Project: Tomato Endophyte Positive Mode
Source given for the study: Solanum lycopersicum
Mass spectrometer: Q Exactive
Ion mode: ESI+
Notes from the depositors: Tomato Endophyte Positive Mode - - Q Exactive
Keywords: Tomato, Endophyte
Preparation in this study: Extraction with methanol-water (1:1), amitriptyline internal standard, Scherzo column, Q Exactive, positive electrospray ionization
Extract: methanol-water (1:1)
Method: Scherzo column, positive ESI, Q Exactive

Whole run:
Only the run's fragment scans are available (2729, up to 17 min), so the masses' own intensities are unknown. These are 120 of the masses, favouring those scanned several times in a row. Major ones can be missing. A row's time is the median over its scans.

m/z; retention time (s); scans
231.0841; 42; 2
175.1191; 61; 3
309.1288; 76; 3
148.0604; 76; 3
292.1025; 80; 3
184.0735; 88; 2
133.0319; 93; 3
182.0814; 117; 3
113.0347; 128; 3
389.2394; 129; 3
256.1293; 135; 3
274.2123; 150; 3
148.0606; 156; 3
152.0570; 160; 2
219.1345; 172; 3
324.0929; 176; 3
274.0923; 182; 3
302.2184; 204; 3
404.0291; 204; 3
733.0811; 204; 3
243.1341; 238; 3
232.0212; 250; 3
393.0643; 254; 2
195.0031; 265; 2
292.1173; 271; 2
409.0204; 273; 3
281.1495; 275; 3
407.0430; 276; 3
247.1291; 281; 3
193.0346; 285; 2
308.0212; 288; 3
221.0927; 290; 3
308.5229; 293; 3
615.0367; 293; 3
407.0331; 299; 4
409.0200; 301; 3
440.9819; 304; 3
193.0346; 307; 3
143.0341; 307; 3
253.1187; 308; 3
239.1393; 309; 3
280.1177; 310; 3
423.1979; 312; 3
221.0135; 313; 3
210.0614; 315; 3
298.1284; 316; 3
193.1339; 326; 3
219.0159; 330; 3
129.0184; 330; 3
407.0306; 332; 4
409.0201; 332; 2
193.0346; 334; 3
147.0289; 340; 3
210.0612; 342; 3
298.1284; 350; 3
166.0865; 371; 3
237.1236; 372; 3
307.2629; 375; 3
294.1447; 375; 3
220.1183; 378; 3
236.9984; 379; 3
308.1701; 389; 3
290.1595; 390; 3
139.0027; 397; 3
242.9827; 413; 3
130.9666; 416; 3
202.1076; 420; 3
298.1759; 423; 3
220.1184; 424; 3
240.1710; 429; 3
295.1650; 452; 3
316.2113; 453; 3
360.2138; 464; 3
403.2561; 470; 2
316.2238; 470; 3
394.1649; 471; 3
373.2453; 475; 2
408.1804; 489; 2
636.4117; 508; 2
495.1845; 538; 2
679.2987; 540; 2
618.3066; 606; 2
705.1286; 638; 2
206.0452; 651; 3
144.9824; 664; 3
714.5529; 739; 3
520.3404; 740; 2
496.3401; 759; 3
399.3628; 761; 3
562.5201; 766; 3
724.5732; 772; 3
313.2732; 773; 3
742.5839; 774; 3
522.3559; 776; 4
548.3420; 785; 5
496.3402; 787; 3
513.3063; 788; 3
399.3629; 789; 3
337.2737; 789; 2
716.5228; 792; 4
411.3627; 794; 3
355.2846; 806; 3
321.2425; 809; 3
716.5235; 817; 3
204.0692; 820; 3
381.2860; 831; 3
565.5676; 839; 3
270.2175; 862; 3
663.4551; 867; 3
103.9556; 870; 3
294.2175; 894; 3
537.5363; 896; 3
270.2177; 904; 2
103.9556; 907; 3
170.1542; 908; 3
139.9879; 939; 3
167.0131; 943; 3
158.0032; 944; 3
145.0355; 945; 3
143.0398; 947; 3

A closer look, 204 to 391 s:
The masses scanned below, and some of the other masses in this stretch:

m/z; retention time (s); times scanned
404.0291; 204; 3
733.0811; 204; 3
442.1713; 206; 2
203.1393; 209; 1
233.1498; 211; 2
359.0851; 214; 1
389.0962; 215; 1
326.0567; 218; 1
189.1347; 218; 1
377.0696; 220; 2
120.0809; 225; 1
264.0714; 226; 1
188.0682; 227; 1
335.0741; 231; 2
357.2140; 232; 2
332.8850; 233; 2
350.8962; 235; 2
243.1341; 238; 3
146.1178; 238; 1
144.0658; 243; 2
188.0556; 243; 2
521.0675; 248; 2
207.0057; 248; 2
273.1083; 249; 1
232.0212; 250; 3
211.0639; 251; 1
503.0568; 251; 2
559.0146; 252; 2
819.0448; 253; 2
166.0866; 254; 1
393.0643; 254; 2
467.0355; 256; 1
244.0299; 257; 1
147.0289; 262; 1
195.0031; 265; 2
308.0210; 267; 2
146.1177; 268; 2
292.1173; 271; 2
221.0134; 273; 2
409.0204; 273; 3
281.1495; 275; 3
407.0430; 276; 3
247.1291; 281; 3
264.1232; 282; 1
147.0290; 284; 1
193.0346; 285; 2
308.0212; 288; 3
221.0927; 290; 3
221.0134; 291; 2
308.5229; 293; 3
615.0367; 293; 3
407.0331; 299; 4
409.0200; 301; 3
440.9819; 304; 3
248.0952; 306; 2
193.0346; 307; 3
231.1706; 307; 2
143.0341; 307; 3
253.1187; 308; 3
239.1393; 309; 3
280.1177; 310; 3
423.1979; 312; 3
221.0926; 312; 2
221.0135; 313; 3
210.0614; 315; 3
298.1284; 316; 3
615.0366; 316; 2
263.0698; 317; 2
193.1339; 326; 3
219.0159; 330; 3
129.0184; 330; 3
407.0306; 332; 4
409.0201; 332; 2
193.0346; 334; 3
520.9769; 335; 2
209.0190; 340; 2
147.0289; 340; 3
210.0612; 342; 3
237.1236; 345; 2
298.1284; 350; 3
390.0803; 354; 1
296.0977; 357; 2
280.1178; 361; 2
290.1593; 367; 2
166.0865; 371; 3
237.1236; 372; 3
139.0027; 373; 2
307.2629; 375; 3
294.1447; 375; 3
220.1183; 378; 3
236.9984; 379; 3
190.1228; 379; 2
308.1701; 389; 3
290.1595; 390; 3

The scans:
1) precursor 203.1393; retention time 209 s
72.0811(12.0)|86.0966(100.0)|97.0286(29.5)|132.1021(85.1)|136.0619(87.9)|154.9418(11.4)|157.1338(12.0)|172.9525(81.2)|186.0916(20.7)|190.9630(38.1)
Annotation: Precursor loses CH2O2 to 157.1338. Likely formula C9H18N2O3 ([M+H]+, ion C9H19N2O3+).

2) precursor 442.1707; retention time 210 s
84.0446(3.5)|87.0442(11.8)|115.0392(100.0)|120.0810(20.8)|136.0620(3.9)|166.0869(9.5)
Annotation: Fragments: 120.0810 C8H10N+, 115.0392 C5H7O3+, 87.0442 C4H7O2+. Likely formula C20H27NO10 ([M+H]+, ion C20H28NO10+). (p = 0.93). Class: Carboxylic acids and derivatives.
Structure candidates, most likely first: 9% O=C(CCCC(=O)OC1OC(CO)C(O)C(O)C1O)NC(Cc1ccccc1)C(=O)O as [M+H]+ (in silico) | 5% C=C(C(=O)OCC1OC(OC(=O)C=Cc2ccccc2)C(O)C(O)C1O)C(O)CO as [M+NH4]+ | 3% COC(=O)CCC(=O)NC(Cc1ccccc1)C(=O)OC1OC(CO)C(O)C(O)C1O as [M+H]+ (in silico) | 83% not listed

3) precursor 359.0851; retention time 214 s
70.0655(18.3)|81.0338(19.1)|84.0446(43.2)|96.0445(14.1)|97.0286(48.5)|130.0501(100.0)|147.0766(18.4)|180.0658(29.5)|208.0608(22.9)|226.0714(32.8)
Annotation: Likely formula C10H19N2O10P ([M+H]+, ion C10H20N2O10P+). (p = 0.95). Class: Carboxylic acids and derivatives.
Structure candidates for C10H19N2O10P [M+H]+, most likely first: 21% NC(=O)CCC(NCC(=O)C(O)C(O)COP(=O)(O)O)C(=O)O (in silico) | 5% NC(=O)CCC(NC1OC(COP(=O)(O)O)C(O)C1O)C(=O)O | 74% not listed

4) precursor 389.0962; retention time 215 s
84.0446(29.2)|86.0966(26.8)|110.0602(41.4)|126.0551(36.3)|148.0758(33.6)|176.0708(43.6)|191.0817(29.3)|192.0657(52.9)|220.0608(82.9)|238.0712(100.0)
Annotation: Likely formula C11H21N2O11P ([M+H]+, ion C11H22N2O11P+). (p = 0.93).
Structure candidates for C11H21N2O11P [M+H]+, most likely first: 11% NC(=O)CCC(NCC(=O)C(O)C(O)C(O)COP(=O)(O)O)C(=O)O (in silico) | 4% NC(=O)CCC(N)C(=O)OCC(=O)C(O)C(O)C(O)COP(=O)(O)O | 85% not listed

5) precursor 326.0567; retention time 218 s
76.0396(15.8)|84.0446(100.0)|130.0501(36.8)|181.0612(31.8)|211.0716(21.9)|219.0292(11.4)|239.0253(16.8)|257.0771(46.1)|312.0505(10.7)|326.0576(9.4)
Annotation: Low-mass fragments fit 84.0446 C4H6NO+, 76.0396 C2H6NO2+. Possible markers: 84.0446 (glutamate or glutamine fragment). Formula: undetermined. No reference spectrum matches.

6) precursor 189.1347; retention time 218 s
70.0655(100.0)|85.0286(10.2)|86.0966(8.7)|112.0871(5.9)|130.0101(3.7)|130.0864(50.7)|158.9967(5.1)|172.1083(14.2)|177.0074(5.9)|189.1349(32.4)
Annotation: Likely formula C7H16N4O2 ([M+H]+, ion C7H17N4O2+). (p = 0.85). Class: Carboxylic acids and derivatives.
Structure candidates for C7H16N4O2 [M+H]+, most likely first: 16% Arginine methyl ester, COC(=O)C(N)CCCN=C(N)N | 84% not listed

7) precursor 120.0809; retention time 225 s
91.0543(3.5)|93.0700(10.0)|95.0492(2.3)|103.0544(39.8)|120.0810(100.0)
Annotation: Assigned ions: 103.0544 C8H7+, 93.0700 C7H9+, 91.0543 C7H7+. The ion is C8H10N+. (p = 1.00)

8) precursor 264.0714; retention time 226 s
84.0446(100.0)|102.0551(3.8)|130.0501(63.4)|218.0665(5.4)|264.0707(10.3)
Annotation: Likely formula C9H13NO8 ([M+H]+, ion C9H14NO8+). (p = 1.00) Class: Carboxylic acids and derivatives.

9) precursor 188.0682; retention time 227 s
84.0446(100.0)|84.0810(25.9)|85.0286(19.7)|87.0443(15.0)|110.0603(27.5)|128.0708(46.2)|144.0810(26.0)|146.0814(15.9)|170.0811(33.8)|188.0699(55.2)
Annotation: The ion is C9H11NNaO2+. Another ion of the same compound would help confirm this. (p = 0.91)

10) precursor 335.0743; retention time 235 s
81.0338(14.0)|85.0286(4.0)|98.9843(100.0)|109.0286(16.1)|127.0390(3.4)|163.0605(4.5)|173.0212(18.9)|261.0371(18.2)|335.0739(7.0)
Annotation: Likely formula C9H19O11P ([M+H]+, ion C9H20O11P+). (p = 1.00). Class: Glycerophospholipids.
Structure candidates for C9H19O11P [M+H]+, most likely first: 39% Glycerylphosphoinositol, O=P(O)(OCC(O)CO)OC1C(O)C(O)C(O)C(O)C1O | 4% O=P(O)(OCC(O)CO)OC1OC(CO)C(O)C(O)C1O | 3% O=P(O)(OC(CO)CO)OC1C(O)C(O)C(O)C(O)C1O (in silico) | 54% not listed

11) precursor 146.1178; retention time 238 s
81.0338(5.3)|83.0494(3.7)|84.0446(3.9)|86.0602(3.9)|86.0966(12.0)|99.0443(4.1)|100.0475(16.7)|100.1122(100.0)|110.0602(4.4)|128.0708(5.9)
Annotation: The ion is C7H16NO2+. (p = 1.00) Class: Carboxylic acids and derivatives.

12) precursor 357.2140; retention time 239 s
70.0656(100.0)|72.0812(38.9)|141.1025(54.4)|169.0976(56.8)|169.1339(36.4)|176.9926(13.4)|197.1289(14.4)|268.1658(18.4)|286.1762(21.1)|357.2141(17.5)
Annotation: Likely formula C16H28N4O5 ([M+H]+, ion C16H29N4O5+). (p = 0.99). Class: Polypeptides.
Structure candidates for C16H28N4O5 [M+H]+, most likely first: 19% CC(N)C(=O)N1CCCC1C(=O)NC(C(=O)NC(C)C(=O)O)C(C)C (in silico) | 81% not listed

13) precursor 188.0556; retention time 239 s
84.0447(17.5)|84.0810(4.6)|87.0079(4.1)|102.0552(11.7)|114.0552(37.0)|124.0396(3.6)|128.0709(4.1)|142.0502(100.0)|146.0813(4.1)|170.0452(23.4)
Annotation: The ion is C7H10NO5+. (p = 0.99). Class: Carboxylic acids and derivatives.
Structure candidates for C7H9NO5 [M+H]+, most likely first: 22% Macpca, O=C(O)CC(=O)NC1(C(=O)O)CC1 | 78% not listed

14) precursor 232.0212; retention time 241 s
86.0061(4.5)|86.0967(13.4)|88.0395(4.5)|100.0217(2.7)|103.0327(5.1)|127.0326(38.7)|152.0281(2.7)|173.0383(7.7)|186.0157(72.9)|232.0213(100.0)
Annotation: Assigned ions: 186.0157 C6H8N3S2+, 173.0383 C6H9N2O2S+, 127.0326 C5H7N2S+. Likely formula C7H9N3O2S2 ([M+H]+, ion C7H10N3O2S2+). (p = 0.99).
Structure candidates for C7H9N3O2S2 [M+H]+, most likely first: 13% O=C(O)C1CSC(N2CCNC2=S)=N1 (in silico) | 3% O=C(O)C1CSC(NC2=NCCS2)=N1 (in silico) | 84% not listed

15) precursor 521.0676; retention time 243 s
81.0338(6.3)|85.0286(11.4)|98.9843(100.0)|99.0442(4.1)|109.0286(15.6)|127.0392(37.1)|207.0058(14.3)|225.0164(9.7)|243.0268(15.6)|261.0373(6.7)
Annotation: Fragment formulas: 243.0268 C6H12O8P+, 207.0058 C6H8O6P+, 127.0392 C6H7O3+, 109.0286 C6H5O2+, 98.9843 H4O4P+, 85.0286 C4H5O2+. The ion is C12H27O18P2+. (p = 0.99) Class: Organooxygen compounds.

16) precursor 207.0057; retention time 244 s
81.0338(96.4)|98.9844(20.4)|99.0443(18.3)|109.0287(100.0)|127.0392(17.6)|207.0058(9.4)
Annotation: The ion is C6H8O6P+. (p = 1.00)

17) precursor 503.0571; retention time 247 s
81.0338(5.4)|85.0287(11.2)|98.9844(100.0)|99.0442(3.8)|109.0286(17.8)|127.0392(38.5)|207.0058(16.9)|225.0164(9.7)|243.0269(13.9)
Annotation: Assigned ions: 127.0392 C6H7O3+, 98.9844 H4O4P+. [M+H]+ of C12H24O17P2; a weak lead is O=P(O)(O)OCC1OC(OC2C(COP(=O)(O)O)OC(O)C(O)C2O)C(O)C(O)C1O or something close to it. (p = 0.51). Class: Organooxygen compounds.
Structure candidates for C12H24O17P2 [M+H]+, most likely first: 18% O=P(O)(O)OCC1OC(OC2C(COP(=O)(O)O)OC(O)C(O)C2O)C(O)C(O)C1O | 10% O=P(O)(O)OCC1OC(OC2OC(COP(=O)(O)O)C(O)C(O)C2O)C(O)C(O)C1O | 9% O=P(O)(O)OCC1OC(OP(=O)(O)OCC2OC(O)C(O)C(O)C2O)C(O)C(O)C1O | 9% O=C(COP(=O)(O)OCC(=O)C(O)C(O)C(O)COP(=O)(O)O)C(O)C(O)C(O)CO | 5% O=P(O)(O)OC1C(O)C(O)C(O)C(O)C1OC1C(O)C(O)C(O)C(O)C1OP(=O)(O)O | 49% not listed

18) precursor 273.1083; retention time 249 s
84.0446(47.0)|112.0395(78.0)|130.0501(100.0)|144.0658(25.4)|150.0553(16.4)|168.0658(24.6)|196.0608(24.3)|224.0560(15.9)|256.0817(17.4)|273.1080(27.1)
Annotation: Likely formula C11H16N2O6 ([M+H]+, ion C11H17N2O6+). (p = 0.78) Class: Carboxylic acids and derivatives.

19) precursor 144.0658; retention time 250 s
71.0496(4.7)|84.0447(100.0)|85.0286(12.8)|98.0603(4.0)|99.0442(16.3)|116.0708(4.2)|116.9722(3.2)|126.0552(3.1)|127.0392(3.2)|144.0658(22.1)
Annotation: The ion is C6H10NO3+. (p = 1.00)

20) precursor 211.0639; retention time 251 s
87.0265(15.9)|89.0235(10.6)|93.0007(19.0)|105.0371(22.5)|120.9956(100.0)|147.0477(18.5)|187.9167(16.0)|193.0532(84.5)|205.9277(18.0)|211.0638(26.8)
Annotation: Likely formula C7H14O5S ([M+H]+, ion C7H15O5S+). (p = 0.91)

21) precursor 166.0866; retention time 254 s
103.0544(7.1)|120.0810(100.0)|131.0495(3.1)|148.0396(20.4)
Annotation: Fragments: 131.0495 C9H7O+, 120.0810 C8H10N+, 103.0544 C8H7+. [M+H]+ of Phenylalanine (C9H11NO2); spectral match. NC(Cc1ccccc1)C(=O)O. (Organic acids and derivatives > Carboxylic acids and derivatives)

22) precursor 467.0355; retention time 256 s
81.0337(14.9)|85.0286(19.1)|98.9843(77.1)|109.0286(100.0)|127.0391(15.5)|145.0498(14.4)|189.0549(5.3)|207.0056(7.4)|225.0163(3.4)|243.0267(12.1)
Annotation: Comes out with scan 17, and together they fit one molecule, C12H24O17P2, as [M+H]+ there and [M+H-2H2O]+ here. So this ion is probably C12H21O15P2+.

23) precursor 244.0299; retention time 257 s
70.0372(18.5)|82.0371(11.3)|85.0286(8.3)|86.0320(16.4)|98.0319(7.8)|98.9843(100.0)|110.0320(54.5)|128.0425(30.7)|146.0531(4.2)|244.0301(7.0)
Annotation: The ion is C6H12O8P+. The selected precursor is its M+1 isotope peak.

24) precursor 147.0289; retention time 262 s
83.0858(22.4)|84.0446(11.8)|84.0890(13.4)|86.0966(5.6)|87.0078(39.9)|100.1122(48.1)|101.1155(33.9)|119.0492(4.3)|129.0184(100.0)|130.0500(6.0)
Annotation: Assigned ions: 129.0184 C5H5O4+, 87.0078 C3H3O3+. The ion is C5H7O5+. Possibly formed in the source. (p = 1.00)

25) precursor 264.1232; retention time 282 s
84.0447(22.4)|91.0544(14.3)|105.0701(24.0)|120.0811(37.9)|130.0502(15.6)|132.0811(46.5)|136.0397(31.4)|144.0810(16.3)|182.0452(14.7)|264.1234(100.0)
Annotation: Peaks explained: 144.0810 C10H10N+, 136.0397 C7H6NO2+, 132.0811 C9H10N+, 120.0811 C8H10N+, 105.0701 C8H9+, 84.0447 C4H6NO+. The ion is C14H18NO4+. (p = 0.99)

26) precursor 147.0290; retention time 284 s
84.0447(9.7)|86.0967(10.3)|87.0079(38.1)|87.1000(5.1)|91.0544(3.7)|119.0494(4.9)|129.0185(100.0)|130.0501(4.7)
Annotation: Precursor loses H2O to 129.0185, C2H4O2 to 87.0079. Low-mass fragments fit 87.0079 C3H3O3+, 84.0447 C4H6NO+. Formula: undetermined. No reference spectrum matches.

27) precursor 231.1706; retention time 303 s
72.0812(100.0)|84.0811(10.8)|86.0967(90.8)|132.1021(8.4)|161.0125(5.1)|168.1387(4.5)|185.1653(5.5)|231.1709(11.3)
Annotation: Fragment formulas: 132.1021 C6H14NO2+, 86.0967 C5H12N+, 84.0811 C5H10N+, 72.0812 C4H10N+. Level 3: C11H22N2O3 | [M+H]+ | ValylIsoleucine or isomer | CCC(C)C(NC(=O)C(N)C(C)C)C(=O)O Could also be Leucylvaline (CC(C)CC(N)C(=O)NC(C(=O)O)C(C)C). Belongs to Carboxylic acids and derivatives.

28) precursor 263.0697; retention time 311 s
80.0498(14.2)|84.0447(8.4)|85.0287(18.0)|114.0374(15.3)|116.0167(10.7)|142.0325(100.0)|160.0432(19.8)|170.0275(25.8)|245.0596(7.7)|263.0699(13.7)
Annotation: The ion is C9H15N2O5S+. (p = 0.99). Class: Carboxylic acids and derivatives.
Structure candidates for C9H16N2O6S [M+H-H2O]+, most likely first: 16% O=C(O)CCC(O)NC(CS)C(=O)NCC(=O)O (in silico) | 84% not listed

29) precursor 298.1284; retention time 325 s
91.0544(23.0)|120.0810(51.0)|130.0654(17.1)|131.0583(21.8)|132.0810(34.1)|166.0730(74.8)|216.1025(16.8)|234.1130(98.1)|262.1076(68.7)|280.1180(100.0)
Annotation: Likely formula C14H19NO6 ([M+H]+, ion C14H20NO6+). (p = 0.96). Class: Carboxylic acids and derivatives.
Structure candidates for C14H19NO6 [M+H]+, most likely first: 17% O=C(O)C(Cc1ccccc1)NCC(=O)C(O)C(O)CO | 14% O=C(O)C(Cc1ccccc1)NCC1(O)OCC(O)C1O | 69% not listed

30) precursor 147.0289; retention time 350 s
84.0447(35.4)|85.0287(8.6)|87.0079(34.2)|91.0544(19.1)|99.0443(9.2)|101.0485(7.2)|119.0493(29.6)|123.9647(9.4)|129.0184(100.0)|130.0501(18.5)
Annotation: Fragments: 129.0184 C5H5O4+, 87.0079 C3H3O3+, 85.0287 C4H5O2+. The ion is C5H7O5+. Possibly formed in the source. (p = 1.00)

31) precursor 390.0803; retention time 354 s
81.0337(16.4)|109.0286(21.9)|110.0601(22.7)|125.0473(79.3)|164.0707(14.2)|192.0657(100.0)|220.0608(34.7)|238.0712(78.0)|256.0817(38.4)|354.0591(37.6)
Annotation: Fragments: 354.0591 C11H17NO10P+, 192.0657 C10H10NO3+. Likely formula C11H20NO12P ([M+H]+, ion C11H21NO12P+). (p = 0.94).
Structure candidates for C11H20NO12P [M+H]+, most likely first: 12% O=C(O)CCC(NCC(=O)C(O)C(O)C(O)COP(=O)(O)O)C(=O)O (in silico) | 88% not listed

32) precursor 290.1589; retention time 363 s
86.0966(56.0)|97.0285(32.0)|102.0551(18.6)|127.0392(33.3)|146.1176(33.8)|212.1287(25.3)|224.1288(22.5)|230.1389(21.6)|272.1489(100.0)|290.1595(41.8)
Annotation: Precursor loses H2O to 272.1489, C2H4O2 to 230.1389. Ion formula probably C13H24NO6+. (p = 0.56).
Structure candidates for C13H25NO7 [M+H-H2O]+, most likely first: 11% COC(=O)C(CC(C)C)NCC(=O)C(O)C(O)C(O)CO (in silico) | 89% not listed

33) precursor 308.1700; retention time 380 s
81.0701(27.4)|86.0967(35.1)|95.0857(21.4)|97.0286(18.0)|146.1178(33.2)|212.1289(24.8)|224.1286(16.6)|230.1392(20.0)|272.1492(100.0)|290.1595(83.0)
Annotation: Likely formula C13H25NO7 ([M+H]+, ion C13H26NO7+). (p = 0.91) Class: Carboxylic acids and derivatives.

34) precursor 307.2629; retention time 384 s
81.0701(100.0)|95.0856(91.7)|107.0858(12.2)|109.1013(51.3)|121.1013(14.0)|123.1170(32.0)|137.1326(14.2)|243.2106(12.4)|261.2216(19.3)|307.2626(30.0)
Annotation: C20H34O2, seen as [M+H]+: FA 18:3 ethyl ester. (fatty acid ester)

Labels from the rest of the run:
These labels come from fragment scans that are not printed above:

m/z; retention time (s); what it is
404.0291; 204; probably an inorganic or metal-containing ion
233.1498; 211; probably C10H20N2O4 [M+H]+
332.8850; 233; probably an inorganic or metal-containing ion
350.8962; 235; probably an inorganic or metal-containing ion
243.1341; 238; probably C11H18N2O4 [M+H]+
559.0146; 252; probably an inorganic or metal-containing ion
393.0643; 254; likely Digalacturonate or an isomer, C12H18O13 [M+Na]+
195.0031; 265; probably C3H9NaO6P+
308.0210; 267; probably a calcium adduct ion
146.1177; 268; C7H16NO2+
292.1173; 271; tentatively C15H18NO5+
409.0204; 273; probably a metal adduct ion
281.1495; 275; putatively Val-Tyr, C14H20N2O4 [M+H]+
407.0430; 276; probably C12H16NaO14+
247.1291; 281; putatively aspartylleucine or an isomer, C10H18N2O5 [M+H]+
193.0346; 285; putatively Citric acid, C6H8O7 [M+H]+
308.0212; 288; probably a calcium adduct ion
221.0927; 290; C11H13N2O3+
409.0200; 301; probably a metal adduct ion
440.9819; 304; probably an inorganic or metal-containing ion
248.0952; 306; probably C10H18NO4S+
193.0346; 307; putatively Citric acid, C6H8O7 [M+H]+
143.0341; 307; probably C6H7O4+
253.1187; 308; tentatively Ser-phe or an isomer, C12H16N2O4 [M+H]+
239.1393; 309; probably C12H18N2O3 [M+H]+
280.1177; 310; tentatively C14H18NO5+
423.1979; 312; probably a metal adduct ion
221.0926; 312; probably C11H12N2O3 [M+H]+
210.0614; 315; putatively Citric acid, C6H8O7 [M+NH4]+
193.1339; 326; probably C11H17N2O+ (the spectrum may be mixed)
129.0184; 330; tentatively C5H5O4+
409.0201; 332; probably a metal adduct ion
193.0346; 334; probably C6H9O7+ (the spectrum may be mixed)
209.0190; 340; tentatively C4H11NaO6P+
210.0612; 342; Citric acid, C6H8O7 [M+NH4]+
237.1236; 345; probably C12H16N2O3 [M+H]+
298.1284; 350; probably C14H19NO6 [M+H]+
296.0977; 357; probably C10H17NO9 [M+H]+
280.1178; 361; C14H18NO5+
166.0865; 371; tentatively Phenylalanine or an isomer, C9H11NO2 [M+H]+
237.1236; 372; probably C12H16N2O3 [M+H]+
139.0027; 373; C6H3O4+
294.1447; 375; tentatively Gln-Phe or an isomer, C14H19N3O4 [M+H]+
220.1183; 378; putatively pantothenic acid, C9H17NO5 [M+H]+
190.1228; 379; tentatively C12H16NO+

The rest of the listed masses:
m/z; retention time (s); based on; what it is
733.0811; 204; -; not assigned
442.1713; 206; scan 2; probably C20H27NO10 [M+H]+
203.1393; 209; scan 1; probably C9H18N2O3 [M+H]+
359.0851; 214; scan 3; probably C10H19N2O10P [M+H]+
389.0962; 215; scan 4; probably C11H21N2O11P [M+H]+
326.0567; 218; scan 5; not assigned
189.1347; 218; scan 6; probably C7H16N4O2 [M+H]+
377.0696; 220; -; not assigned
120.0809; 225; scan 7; C8H10N+
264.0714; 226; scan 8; probably C9H13NO8 [M+H]+
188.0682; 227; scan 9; probably C9H11NNaO2+
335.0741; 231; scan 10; probably C9H19O11P [M+H]+
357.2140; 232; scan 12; probably C16H28N4O5 [M+H]+
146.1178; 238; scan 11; C7H16NO2+
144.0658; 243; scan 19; C6H10NO3+
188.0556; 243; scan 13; C7H10NO5+
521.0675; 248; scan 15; C12H27O18P2+
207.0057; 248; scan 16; C6H8O6P+
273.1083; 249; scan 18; probably C11H16N2O6 [M+H]+
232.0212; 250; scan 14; probably C7H9N3O2S2 [M+H]+
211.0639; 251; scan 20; probably C7H14O5S [M+H]+
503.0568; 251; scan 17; tentatively O=P(O)(O)OCC1OC(OC2C(COP(=O)(O)O)OC(O)C(O)C2O)C(O)C(O)C1O or an isomer, C12H24O17P2 [M+H]+
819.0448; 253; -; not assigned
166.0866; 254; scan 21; putatively Phenylalanine, C9H11NO2 [M+H]+
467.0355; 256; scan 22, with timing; probably [M+H-2H2O]+ of the molecule that gives 503.0568 (C12H24O17P2)
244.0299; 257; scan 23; perhaps an isotope peak of C6H12O8P+
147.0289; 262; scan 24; C5H7O5+
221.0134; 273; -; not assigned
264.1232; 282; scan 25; C14H18NO4+
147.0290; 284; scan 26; not assigned
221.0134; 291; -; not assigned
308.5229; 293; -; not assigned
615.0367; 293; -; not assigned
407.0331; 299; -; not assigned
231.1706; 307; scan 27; tentatively ValylIsoleucine or an isomer, C11H22N2O3 [M+H]+
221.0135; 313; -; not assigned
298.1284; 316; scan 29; probably C14H19NO6 [M+H]+
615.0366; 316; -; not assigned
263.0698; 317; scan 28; C9H15N2O5S+
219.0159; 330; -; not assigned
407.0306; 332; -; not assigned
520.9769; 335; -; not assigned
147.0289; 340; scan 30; C5H7O5+
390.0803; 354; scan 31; probably C11H20NO12P [M+H]+
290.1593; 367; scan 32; tentatively C13H24NO6+
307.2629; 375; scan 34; putatively FA 18:3 ethyl ester, C20H34O2 [M+H]+
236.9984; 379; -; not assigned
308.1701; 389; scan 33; probably C13H25NO7 [M+H]+
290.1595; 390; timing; probably [M+H-H2O]+ of the molecule that gives 308.1701 (C13H25NO7)

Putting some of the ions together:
- At 251 s, 2 masses probably come from one molecule, tentatively O=P(O)(O)OCC1OC(OC2C(COP(=O)(O)O)OC(O)C(O)C2O)C(O)C(O)C1O or an isomer (C12H24O17P2): 503.0568 [M+H]+ and 467.0355 [M+H-2H2O]+.
- At 389 s, 2 masses probably come from one molecule, C13H25NO7: 308.1701 [M+H]+ and 290.1595 [M+H-H2O]+.